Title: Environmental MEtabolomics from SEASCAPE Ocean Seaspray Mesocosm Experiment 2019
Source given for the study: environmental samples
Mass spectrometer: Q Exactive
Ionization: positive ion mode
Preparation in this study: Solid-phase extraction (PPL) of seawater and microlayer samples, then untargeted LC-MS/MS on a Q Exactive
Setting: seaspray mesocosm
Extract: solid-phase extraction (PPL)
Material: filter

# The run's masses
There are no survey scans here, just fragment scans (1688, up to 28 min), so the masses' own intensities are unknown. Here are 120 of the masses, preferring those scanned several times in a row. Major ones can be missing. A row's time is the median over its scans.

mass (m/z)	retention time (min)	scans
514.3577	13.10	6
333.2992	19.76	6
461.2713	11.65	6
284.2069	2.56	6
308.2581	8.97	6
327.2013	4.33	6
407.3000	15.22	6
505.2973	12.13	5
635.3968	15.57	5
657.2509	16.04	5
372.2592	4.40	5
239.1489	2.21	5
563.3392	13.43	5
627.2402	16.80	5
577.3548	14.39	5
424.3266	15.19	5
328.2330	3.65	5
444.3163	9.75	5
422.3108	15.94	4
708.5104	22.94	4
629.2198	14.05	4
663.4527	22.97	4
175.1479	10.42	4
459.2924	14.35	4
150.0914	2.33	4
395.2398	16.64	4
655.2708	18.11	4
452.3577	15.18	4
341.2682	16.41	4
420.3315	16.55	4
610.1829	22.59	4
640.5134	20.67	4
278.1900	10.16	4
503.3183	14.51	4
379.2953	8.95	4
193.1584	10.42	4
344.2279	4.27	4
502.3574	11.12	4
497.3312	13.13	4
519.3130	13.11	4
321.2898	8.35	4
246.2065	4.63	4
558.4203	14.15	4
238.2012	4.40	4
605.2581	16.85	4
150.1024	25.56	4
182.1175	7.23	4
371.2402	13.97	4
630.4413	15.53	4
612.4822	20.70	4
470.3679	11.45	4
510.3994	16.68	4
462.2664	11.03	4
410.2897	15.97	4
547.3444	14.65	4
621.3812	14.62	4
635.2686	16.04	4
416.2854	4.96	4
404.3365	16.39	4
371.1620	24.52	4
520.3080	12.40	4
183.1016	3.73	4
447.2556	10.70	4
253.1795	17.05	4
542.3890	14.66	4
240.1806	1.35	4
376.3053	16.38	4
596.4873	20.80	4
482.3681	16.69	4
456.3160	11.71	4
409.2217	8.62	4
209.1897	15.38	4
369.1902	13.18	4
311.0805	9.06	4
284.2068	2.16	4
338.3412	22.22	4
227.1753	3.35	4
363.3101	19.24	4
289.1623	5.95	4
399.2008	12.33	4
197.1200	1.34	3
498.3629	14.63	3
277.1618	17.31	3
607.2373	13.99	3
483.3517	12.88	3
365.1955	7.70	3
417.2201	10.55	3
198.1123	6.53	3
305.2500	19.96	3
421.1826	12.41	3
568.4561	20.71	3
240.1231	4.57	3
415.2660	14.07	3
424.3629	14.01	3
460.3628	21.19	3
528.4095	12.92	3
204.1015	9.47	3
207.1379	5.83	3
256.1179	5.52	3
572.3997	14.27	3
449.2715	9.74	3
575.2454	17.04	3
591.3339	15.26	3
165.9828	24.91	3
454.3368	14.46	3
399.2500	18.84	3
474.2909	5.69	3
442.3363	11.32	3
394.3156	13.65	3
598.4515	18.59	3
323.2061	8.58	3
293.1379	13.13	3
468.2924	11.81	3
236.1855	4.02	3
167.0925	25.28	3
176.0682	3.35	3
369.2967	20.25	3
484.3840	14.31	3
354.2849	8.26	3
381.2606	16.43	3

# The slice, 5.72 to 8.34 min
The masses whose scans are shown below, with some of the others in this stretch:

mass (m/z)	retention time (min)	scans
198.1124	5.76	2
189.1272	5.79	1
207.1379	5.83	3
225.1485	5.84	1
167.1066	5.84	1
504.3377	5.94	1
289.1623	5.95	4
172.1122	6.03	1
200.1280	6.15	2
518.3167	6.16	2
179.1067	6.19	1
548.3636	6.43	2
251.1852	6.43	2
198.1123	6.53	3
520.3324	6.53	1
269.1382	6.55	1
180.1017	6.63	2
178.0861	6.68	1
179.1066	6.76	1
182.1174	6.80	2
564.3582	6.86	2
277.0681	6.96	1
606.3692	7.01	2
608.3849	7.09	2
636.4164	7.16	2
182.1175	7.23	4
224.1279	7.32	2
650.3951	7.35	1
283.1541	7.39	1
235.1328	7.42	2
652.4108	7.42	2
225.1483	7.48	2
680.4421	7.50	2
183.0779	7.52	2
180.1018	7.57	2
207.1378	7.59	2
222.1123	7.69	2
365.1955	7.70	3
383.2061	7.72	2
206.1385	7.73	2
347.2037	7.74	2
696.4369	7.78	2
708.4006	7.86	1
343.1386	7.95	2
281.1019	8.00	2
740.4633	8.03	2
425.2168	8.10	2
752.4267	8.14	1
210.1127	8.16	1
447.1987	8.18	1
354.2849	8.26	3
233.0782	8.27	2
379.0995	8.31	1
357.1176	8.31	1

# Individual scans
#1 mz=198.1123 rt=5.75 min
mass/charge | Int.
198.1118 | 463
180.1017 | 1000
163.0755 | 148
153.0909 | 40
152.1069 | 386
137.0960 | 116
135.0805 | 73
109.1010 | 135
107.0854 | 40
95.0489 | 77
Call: C10H16NO3+; most likely C10H15NO3 as [M+H]+. No structure assigned. (p = 0.76).
Fragment ions: m/z 198.1118 precursor | m/z 180.1017 C10H14NO2+ | m/z 163.0755 C10H11O2+ | m/z 153.0909 C9H13O2+ | m/z 152.1069 C9H14NO+ | m/z 137.0960 C9H13O+ | m/z 135.0805 C9H11O+ | m/z 109.1010 C8H13+ | m/z 107.0854 C8H11+ | m/z 95.0489 C6H7O+

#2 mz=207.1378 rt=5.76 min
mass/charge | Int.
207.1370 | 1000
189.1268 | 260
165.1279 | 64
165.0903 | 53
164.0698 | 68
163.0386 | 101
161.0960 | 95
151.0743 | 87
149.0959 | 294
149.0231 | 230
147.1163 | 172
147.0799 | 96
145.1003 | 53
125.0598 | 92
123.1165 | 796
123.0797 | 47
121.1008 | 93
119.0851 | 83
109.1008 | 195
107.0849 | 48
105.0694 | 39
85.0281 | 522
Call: The ion is C13H19O2+. (p = 0.99).
Fragment ions: m/z 207.1370 precursor | m/z 189.1268 C13H17O+ | m/z 165.1279 C11H17O+ | m/z 165.0903 C10H13O2+ | m/z 161.0960 C11H13O+ | m/z 151.0743 C9H11O2+ | m/z 149.0959 C10H13O+ | m/z 147.1163 C11H15+ | m/z 147.0799 C10H11O+ | m/z 145.1003 C11H13+ | m/z 125.0598 C7H9O2+ | m/z 123.1165 C9H15+ | m/z 123.0797 C8H11O+ | m/z 121.1008 C9H13+ | m/z 119.0851 C9H11+ | m/z 109.1008 C8H13+ | m/z 107.0849 C8H11+ | m/z 105.0694 C8H9+ | m/z 85.0281 C4H5O2+

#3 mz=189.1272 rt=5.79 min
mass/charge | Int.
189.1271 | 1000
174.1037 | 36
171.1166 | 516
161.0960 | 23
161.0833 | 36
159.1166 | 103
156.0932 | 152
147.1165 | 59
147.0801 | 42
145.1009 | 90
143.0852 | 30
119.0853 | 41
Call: The ion is C13H17O+. (p = 1.00).
Fragment ions: m/z 189.1271 precursor | m/z 171.1166 C13H15+ | m/z 161.0960 C11H13O+ | m/z 159.1166 C12H15+ | m/z 156.0932 C12H12+• | m/z 147.1165 C11H15+ | m/z 147.0801 C10H11O+ | m/z 145.1009 C11H13+ | m/z 143.0852 C11H11+ | m/z 119.0853 C9H11+

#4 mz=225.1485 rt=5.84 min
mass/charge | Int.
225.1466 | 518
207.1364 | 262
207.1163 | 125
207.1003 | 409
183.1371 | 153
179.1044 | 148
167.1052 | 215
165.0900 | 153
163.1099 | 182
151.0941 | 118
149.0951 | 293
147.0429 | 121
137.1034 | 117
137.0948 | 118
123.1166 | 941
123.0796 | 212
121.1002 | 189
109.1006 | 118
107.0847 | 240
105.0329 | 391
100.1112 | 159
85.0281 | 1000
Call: The ion is C13H21O3+. (p = 0.98).
Structure candidates for C13H20O3 [M+H]+, most likely first: CC(=O)CC(=O)C1=C(C)CC(O)CC1(C)C (35%) | Annuionone A, CC(=O)CCC1C2(C)COC1(C)CC(=O)C2 (6%) | none of these (59%)
Fragment ions: m/z 225.1466 precursor | m/z 183.1371 C11H19O2+ | m/z 165.0900 C10H13O2+ | m/z 149.0951 C10H13O+ | m/z 123.1166 C9H15+ | m/z 123.0796 C8H11O+ | m/z 121.1002 C9H13+ | m/z 109.1006 C8H13+ | m/z 107.0847 C8H11+ | m/z 105.0329 C7H5O+ | m/z 85.0281 C4H5O2+

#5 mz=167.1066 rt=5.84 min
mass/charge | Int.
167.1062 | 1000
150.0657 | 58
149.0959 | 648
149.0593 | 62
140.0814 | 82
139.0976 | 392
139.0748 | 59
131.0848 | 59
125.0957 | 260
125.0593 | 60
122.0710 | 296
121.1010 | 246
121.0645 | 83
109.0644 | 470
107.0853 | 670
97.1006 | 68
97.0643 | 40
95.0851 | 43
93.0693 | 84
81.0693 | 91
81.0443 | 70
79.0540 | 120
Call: The ion is C10H15O2+. (p = 1.00).
Fragment ions: m/z 167.1062 precursor | m/z 149.0959 C10H13O+ | m/z 139.0748 C8H11O2+ | m/z 131.0848 C10H11+ | m/z 125.0957 C8H13O+ | m/z 125.0593 C7H9O2+ | m/z 121.1010 C9H13+ | m/z 121.0645 C8H9O+ | m/z 109.0644 C7H9O+ | m/z 107.0853 C8H11+ | m/z 97.1006 C7H13+ | m/z 97.0643 C6H9O+ | m/z 95.0851 C7H11+ | m/z 93.0693 C7H9+ | m/z 81.0693 C6H9+ | m/z 79.0540 C6H7+

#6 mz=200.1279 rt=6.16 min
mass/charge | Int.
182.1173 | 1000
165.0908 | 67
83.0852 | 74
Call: The ion is C10H18NO3+. (p = 1.00).
Fragment ions: m/z 182.1173 C10H16NO2+ | m/z 165.0908 C10H13O2+ | m/z 83.0852 C6H11+

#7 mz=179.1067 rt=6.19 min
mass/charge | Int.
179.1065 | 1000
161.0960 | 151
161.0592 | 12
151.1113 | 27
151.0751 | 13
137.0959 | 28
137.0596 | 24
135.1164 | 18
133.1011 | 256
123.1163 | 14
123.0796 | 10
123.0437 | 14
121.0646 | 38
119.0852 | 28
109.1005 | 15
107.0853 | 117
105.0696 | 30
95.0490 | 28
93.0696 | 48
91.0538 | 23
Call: The ion is C11H15O2+. (p = 1.00).
Fragment ions: m/z 179.1065 precursor | m/z 161.0960 C11H13O+ | m/z 151.1113 C10H15O+ | m/z 151.0751 C9H11O2+ | m/z 137.0959 C9H13O+ | m/z 137.0596 C8H9O2+ | m/z 135.1164 C10H15+ | m/z 133.1011 C10H13+ | m/z 123.1163 C9H15+ | m/z 123.0796 C8H11O+ | m/z 123.0437 C7H7O2+ | m/z 121.0646 C8H9O+ | m/z 119.0852 C9H11+ | m/z 109.1005 C8H13+ | m/z 107.0853 C8H11+ | m/z 105.0696 C8H9+ | m/z 95.0490 C6H7O+ | m/z 93.0696 C7H9+ | m/z 91.0538 C7H7+

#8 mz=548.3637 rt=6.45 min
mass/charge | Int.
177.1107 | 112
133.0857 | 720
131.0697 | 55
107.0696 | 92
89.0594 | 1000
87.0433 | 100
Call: C24H54NO12+; most likely C24H50O12 as [M+NH4]+. No structure assigned. (p = 0.93).
Structure candidates for C24H50O12 [M+NH4]+, most likely first: CCOCCOCCOCCOCCOCCOCCOCCOCCOCCOCCOCCO (in silico) (13%) | none of these (87%)
Fragment ions: m/z 133.0857 C6H13O3+ | m/z 131.0697 C6H11O3+ | m/z 107.0696 C4H11O3+ | m/z 89.0594 C4H9O2+ | m/z 87.0433 C4H7O2+

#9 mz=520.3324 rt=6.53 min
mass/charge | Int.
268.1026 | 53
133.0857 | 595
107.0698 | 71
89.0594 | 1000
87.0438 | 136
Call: undecaethylene glycol, OCCOCCOCCOCCOCCOCCOCCOCCOCCOCCOCCO; C22H46O12, [M+NH4]+. No standard was run. (p = 0.92). Class: Organooxygen compounds.
Structure candidates for C22H46O12 [M+NH4]+, most likely first: undecaethylene glycol, OCCOCCOCCOCCOCCOCCOCCOCCOCCOCCOCCO (92%) | none of these (8%)
Fragment ions: m/z 268.1026 C9H18NO8+ | m/z 133.0857 C6H13O3+ (piece *CCOCCOCCO) | m/z 107.0698 C4H11O3+ (piece *OCCOCCO) | m/z 89.0594 C4H9O2+ (piece *CCOCCO) | m/z 87.0438 C4H7O2+

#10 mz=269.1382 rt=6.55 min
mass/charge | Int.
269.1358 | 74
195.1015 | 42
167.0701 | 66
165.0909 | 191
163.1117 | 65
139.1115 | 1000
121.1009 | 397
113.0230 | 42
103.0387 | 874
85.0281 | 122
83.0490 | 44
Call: Ion formula probably C14H21O5+. (p = 0.79).
Fragment ions: m/z 269.1358 precursor | m/z 195.1015 C11H15O3+ | m/z 167.0701 C9H11O3+ | m/z 165.0909 C10H13O2+ | m/z 163.1117 C11H15O+ | m/z 139.1115 C9H15O+ | m/z 121.1009 C9H13+ | m/z 113.0230 C5H5O3+ | m/z 103.0387 C4H7O3+ | m/z 85.0281 C4H5O2+ | m/z 83.0490 C5H7O+

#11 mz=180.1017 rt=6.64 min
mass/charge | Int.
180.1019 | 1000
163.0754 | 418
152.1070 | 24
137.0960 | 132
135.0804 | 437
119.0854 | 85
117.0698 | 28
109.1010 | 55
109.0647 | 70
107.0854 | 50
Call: The ion is C10H14NO2+. (p = 1.00).
Fragment ions: m/z 180.1019 precursor | m/z 163.0754 C10H11O2+ | m/z 152.1070 C9H14NO+ | m/z 137.0960 C9H13O+ | m/z 135.0804 C9H11O+ | m/z 119.0854 C9H11+ | m/z 117.0698 C9H9+ | m/z 109.1010 C8H13+ | m/z 109.0647 C7H9O+ | m/z 107.0854 C8H11+

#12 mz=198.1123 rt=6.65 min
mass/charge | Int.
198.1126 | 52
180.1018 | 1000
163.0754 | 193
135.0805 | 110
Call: C10H16NO3+; most likely C10H15NO3 as [M+H]+. No structure assigned. (p = 0.77).
Fragment ions: m/z 198.1126 precursor | m/z 180.1018 C10H14NO2+ | m/z 163.0754 C10H11O2+ | m/z 135.0805 C9H11O+

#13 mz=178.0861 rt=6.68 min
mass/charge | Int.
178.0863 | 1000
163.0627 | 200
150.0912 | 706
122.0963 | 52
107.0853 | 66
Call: C10H12NO2+; most likely C10H11NO2 as [M+H]+. No structure assigned. (p = 0.78).
Fragment ions: m/z 178.0863 precursor | m/z 163.0627 C9H9NO2+• | m/z 150.0912 C9H12NO+ | m/z 122.0963 C8H12N+ | m/z 107.0853 C8H11+

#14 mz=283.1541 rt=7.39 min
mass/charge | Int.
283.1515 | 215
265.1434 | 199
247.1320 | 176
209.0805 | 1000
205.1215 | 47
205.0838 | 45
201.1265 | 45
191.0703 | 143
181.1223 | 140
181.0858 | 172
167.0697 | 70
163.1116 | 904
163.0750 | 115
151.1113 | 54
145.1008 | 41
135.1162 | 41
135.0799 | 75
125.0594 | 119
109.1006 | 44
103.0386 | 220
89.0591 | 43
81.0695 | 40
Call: C15H23O5+; most likely C15H22O5 as [M+H]+. No structure assigned. (p = 0.92).
Structure candidates for C15H22O5 [M+H]+, most likely first: artemisinin, CC1CCC2C(C)C(=O)OC3OC4(C)CCC1C32OO4 (25%) | CC1CCC2C(C)C(=O)OC23C2OOC(C)(CCC13)O2 (9%) | CC1CCC23OOC(C)(O2)C2OC3(C1)C(C)C(=O)C2C (6%) | Pleurospiroketal E, CC1=C2CCC(C)(O)C(O)C2OC12OC(C)(C)CC2=O (6%) | none of these (54%)
Fragment ions: m/z 283.1515 precursor | m/z 265.1434 C15H21O4+ | m/z 247.1320 C15H19O3+ | m/z 209.0805 C11H13O4+ | m/z 205.1215 C13H17O2+ | m/z 201.1265 C14H17O+ | m/z 181.1223 C11H17O2+ | m/z 181.0858 C10H13O3+ | m/z 167.0697 C9H11O3+ | m/z 163.1116 C11H15O+ | m/z 163.0750 C10H11O2+ | m/z 151.1113 C10H15O+ | m/z 145.1008 C11H13+ | m/z 135.1162 C10H15+ | m/z 135.0799 C9H11O+ | m/z 125.0594 C7H9O2+ | m/z 109.1006 C8H13+ | m/z 103.0386 C4H7O3+ | m/z 89.0591 C4H9O2+ | m/z 81.0695 C6H9+

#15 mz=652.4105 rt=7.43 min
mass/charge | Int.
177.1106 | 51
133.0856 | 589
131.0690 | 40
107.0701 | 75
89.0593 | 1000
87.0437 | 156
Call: Likely HO-PEG14-OH, OCCOCCOCCOCCOCCOCCOCCOCCOCCOCCOCCOCCOCCOCCO (C28H58O15, [M+NH4]+). (p = 0.86).
Structure candidates for C28H58O15 [M+NH4]+, most likely first: HO-PEG14-OH, OCCOCCOCCOCCOCCOCCOCCOCCOCCOCCOCCOCCOCCOCCO (86%) | none of these (14%)
Fragment ions: m/z 133.0856 C6H13O3+ (piece *CCOCCOCCO) | m/z 107.0701 C4H11O3+ (piece *OCCOCCO) | m/z 89.0593 C4H9O2+ (piece *CCOCCO) | m/z 87.0437 C4H7O2+

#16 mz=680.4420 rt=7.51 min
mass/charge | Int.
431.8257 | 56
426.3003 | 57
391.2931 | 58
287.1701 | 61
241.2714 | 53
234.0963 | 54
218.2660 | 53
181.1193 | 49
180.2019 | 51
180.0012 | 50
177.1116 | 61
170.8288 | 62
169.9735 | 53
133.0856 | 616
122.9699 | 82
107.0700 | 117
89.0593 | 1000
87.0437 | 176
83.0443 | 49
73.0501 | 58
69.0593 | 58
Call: Low-mass fragments fit 133.0856 C6H13O3+, 107.0700 C4H11O3+, 89.0593 C4H9O2+, 87.0437 C4H7O2+. Often a marker: 133.0856 (polyethylene glycol unit), 89.0593 (polyethylene glycol unit); isomers are possible.

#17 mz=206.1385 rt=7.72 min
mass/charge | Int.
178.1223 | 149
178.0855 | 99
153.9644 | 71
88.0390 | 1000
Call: C9H20NO4+; most likely C9H19NO4 as [M+H]+. No structure assigned. (p = 0.82). Class: Carboxylic acids and derivatives.
Fragment ions: m/z 88.0390 C3H6NO2+

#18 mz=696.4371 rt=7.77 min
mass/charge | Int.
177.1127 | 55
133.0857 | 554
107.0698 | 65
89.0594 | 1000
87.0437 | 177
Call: Likely HO-PEG15-OH, OCCOCCOCCOCCOCCOCCOCCOCCOCCOCCOCCOCCOCCOCCOCCO (C30H62O16, [M+NH4]+). (p = 0.89).
Structure candidates for C30H62O16 [M+NH4]+, most likely first: HO-PEG15-OH, OCCOCCOCCOCCOCCOCCOCCOCCOCCOCCOCCOCCOCCOCCOCCO (89%) | none of these (11%)
Fragment ions: m/z 177.1127 C8H17O4+ (piece *CCOCCOCCOCCO) | m/z 133.0857 C6H13O3+ (piece *CCOCCOCCO) | m/z 107.0698 C4H11O3+ (piece *OCCOCCO) | m/z 89.0594 C4H9O2+ (piece *CCOCCO) | m/z 87.0437 C4H7O2+

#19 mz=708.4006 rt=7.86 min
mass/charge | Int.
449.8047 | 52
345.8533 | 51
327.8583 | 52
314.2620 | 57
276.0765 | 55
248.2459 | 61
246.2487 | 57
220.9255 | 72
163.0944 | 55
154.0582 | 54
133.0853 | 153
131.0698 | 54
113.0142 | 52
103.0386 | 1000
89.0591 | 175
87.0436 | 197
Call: C30H62NO17+; most likely C30H58O17 as [M+NH4]+. No structure assigned. (p = 0.89).
Structure candidates for C30H58O17 [M+NH4]+, most likely first: COC(=O)CCOCCOCCOCCOCCOCCOCCOCCOCCOCCOCCOCCOCCOCC(=O)O (30%) | COC(=O)COCCOCCOCCOCCOCCOCCOCCOCCOCCOCCOCCOCCOCC(=O)OC (9%) | CC(=O)OCCOCCOCCOCCOCCOCCOCCOCCOCCOCCOCCOCCOCCOCC(=O)O (in silico) (6%) | none of these (55%)
Fragment ions: m/z 133.0853 C6H13O3+ | m/z 131.0698 C6H11O3+ | m/z 103.0386 C4H7O3+ | m/z 89.0591 C4H9O2+ | m/z 87.0436 C4H7O2+

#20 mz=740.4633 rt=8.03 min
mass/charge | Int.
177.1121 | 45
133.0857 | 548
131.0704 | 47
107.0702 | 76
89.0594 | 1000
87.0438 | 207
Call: Likely HO-PEG16-OH, OCCOCCOCCOCCOCCOCCOCCOCCOCCOCCOCCOCCOCCOCCOCCOCCO (C32H66O17, [M+NH4]+). (p = 0.83).
Structure candidates for C32H66O17 [M+NH4]+, most likely first: HO-PEG16-OH, OCCOCCOCCOCCOCCOCCOCCOCCOCCOCCOCCOCCOCCOCCOCCOCCO (83%) | none of these (17%)
Fragment ions: m/z 177.1121 C8H17O4+ (piece *CCOCCOCCOCCO) | m/z 133.0857 C6H13O3+ (piece *CCOCCOCCO) | m/z 131.0704 C6H11O3+ | m/z 107.0702 C4H11O3+ (piece *OCCOCCO) | m/z 89.0594 C4H9O2+ (piece *CCOCCO) | m/z 87.0438 C4H7O2+

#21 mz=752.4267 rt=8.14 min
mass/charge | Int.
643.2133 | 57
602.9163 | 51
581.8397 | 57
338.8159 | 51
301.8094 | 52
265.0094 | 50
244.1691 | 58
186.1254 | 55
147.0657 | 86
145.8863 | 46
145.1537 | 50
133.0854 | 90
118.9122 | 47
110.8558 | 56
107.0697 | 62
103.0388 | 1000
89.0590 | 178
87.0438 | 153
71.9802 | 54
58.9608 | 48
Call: Ion formula probably C32H66NO18+. (p = 0.68).
Structure candidates for C32H62O18 [M+NH4]+, most likely first: COC(=O)CCOCCOCCOCCOCCOCCOCCOCCOCCOCCOCCOCCOCCOCCOCC(=O)O (in silico) (7%) | COC(=O)COCCOCCOCCOCCOCCOCCOCCOCCOCCOCCOCCOCCOCCOCC(=O)OC (5%) | CC(=O)OCCOCCOCCOCCOCCOCCOCCOCCOCCOCCOCCOCCOCCOCCOCC(=O)O (in silico) (4%) | none of these (84%)
Fragment ions: m/z 244.1691 C16H22NO+ | m/z 147.0657 C6H11O4+ | m/z 133.0854 C6H13O3+ | m/z 107.0697 C4H11O3+ | m/z 103.0388 C4H7O3+ | m/z 89.0590 C4H9O2+ | m/z 87.0438 C4H7O2+

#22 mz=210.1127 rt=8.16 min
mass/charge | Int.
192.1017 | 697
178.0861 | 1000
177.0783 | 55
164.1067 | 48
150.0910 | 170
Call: C11H16NO3+; most likely C11H15NO3 as [M+H]+. No structure assigned. (p = 0.81).
Fragment ions: m/z 192.1017 C11H14NO2+ | m/z 178.0861 C10H12NO2+ | m/z 164.1067 C10H14NO+ | m/z 150.0910 C9H12NO+

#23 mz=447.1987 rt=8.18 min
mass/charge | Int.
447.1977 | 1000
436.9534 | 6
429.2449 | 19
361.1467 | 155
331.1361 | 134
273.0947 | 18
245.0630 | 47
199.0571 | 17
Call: The ion is C22H32NaO8+. Another ion of the same compound would help confirm this. (p = 0.96).
Fragment ions: m/z 447.1977 precursor | m/z 331.1361 C13H24NaO8+ | m/z 273.0947 C10H18NaO7+ | m/z 245.0630 C8H14NaO7+ | m/z 199.0571 C7H12NaO5+

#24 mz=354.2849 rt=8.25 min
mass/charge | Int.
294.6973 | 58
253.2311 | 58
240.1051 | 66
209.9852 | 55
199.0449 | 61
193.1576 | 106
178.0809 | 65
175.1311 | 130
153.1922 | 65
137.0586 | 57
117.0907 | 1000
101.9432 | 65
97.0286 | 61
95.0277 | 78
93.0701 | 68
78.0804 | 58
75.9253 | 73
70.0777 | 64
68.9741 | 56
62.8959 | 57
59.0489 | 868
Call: Ion formula probably C17H40NO6+. A better scan would help confirm this. (p = 0.71).
Fragment ions: m/z 193.1576 C13H21O+ | m/z 137.0586 C8H9O2+ | m/z 117.0907 C6H13O2+ | m/z 97.0286 C5H5O2+ | m/z 93.0701 C7H9+ | m/z 59.0489 C3H7O+

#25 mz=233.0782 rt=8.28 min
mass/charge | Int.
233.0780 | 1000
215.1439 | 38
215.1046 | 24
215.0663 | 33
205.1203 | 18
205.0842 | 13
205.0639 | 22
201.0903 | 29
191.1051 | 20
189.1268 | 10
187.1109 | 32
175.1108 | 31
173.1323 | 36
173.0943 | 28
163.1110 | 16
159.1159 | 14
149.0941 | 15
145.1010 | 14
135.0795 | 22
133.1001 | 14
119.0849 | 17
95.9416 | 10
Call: Ion formula probably C11H14NaO4+. A better scan would help confirm this.

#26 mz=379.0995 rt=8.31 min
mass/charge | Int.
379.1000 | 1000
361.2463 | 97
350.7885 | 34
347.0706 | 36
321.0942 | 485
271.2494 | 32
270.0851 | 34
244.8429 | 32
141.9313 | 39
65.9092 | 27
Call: Ion formula probably C16H20NaO9+. A better scan would help confirm this. (p = 0.81).
Fragment ions: m/z 379.1000 precursor | m/z 321.0942 C14H18NaO7+

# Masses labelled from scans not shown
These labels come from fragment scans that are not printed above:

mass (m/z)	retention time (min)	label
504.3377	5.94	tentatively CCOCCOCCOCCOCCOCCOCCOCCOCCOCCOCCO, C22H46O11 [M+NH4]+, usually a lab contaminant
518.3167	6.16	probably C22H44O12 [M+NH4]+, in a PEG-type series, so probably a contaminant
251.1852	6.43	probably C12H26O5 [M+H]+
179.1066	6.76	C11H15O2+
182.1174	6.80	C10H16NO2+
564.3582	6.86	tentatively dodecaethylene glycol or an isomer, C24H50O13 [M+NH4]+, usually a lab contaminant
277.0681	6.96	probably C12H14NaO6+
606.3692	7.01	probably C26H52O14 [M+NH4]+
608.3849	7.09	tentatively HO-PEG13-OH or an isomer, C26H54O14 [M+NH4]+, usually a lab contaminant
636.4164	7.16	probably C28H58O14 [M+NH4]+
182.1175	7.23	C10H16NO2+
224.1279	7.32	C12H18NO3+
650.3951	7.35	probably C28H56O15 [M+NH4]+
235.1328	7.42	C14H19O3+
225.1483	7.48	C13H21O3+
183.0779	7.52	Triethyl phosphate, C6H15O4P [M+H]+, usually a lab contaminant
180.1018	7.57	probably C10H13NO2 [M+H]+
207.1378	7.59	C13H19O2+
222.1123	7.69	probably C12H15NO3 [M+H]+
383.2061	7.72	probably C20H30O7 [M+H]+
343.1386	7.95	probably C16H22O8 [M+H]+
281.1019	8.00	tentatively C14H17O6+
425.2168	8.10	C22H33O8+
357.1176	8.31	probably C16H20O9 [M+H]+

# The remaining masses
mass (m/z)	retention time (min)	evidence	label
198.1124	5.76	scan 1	probably C10H15NO3 [M+H]+
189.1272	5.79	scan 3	C13H17O+
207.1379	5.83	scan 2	C13H19O2+
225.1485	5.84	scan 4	C13H21O3+
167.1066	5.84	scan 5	C10H15O2+
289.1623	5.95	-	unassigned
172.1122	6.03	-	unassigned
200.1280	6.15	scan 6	C10H18NO3+
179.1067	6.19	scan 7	C11H15O2+
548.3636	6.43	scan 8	probably C24H50O12 [M+NH4]+, in a PEG-type series, so probably a contaminant
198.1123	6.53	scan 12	probably C10H15NO3 [M+H]+
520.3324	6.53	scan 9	undecaethylene glycol, C22H46O12 [M+NH4]+, usually a lab contaminant
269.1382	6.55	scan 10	tentatively C14H21O5+
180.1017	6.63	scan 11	C10H14NO2+
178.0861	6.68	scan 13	probably C10H11NO2 [M+H]+
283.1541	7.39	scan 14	probably C15H22O5 [M+H]+
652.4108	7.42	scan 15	likely HO-PEG14-OH, C28H58O15 [M+NH4]+, usually a lab contaminant
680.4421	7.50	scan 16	unassigned
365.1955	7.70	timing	probably [M+H-H2O]+ of the molecule that gives 383.2061 (C20H30O7)
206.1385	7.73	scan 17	probably C9H19NO4 [M+H]+
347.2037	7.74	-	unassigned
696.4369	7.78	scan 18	likely HO-PEG15-OH, C30H62O16 [M+NH4]+, usually a lab contaminant
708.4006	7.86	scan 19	probably C30H58O17 [M+NH4]+
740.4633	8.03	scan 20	likely HO-PEG16-OH, C32H66O17 [M+NH4]+, usually a lab contaminant
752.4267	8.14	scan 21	tentatively C32H66NO18+
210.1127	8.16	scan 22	probably C11H15NO3 [M+H]+
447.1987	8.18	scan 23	probably C22H32NaO8+
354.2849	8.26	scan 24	tentatively C17H40NO6+
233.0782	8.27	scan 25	tentatively C11H14NaO4+
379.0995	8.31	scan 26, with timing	probably [M+Na]+ of the molecule that gives 357.1176 (C16H20O9)

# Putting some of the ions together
- At 7.72 min, 2 masses probably come from one molecule, C20H30O7: 383.2061 [M+H]+ and 365.1955 [M+H-H2O]+.
- At 8.31 min, 2 masses probably come from one molecule, C16H20O9: 357.1176 [M+H]+ and 379.0995 [M+Na]+.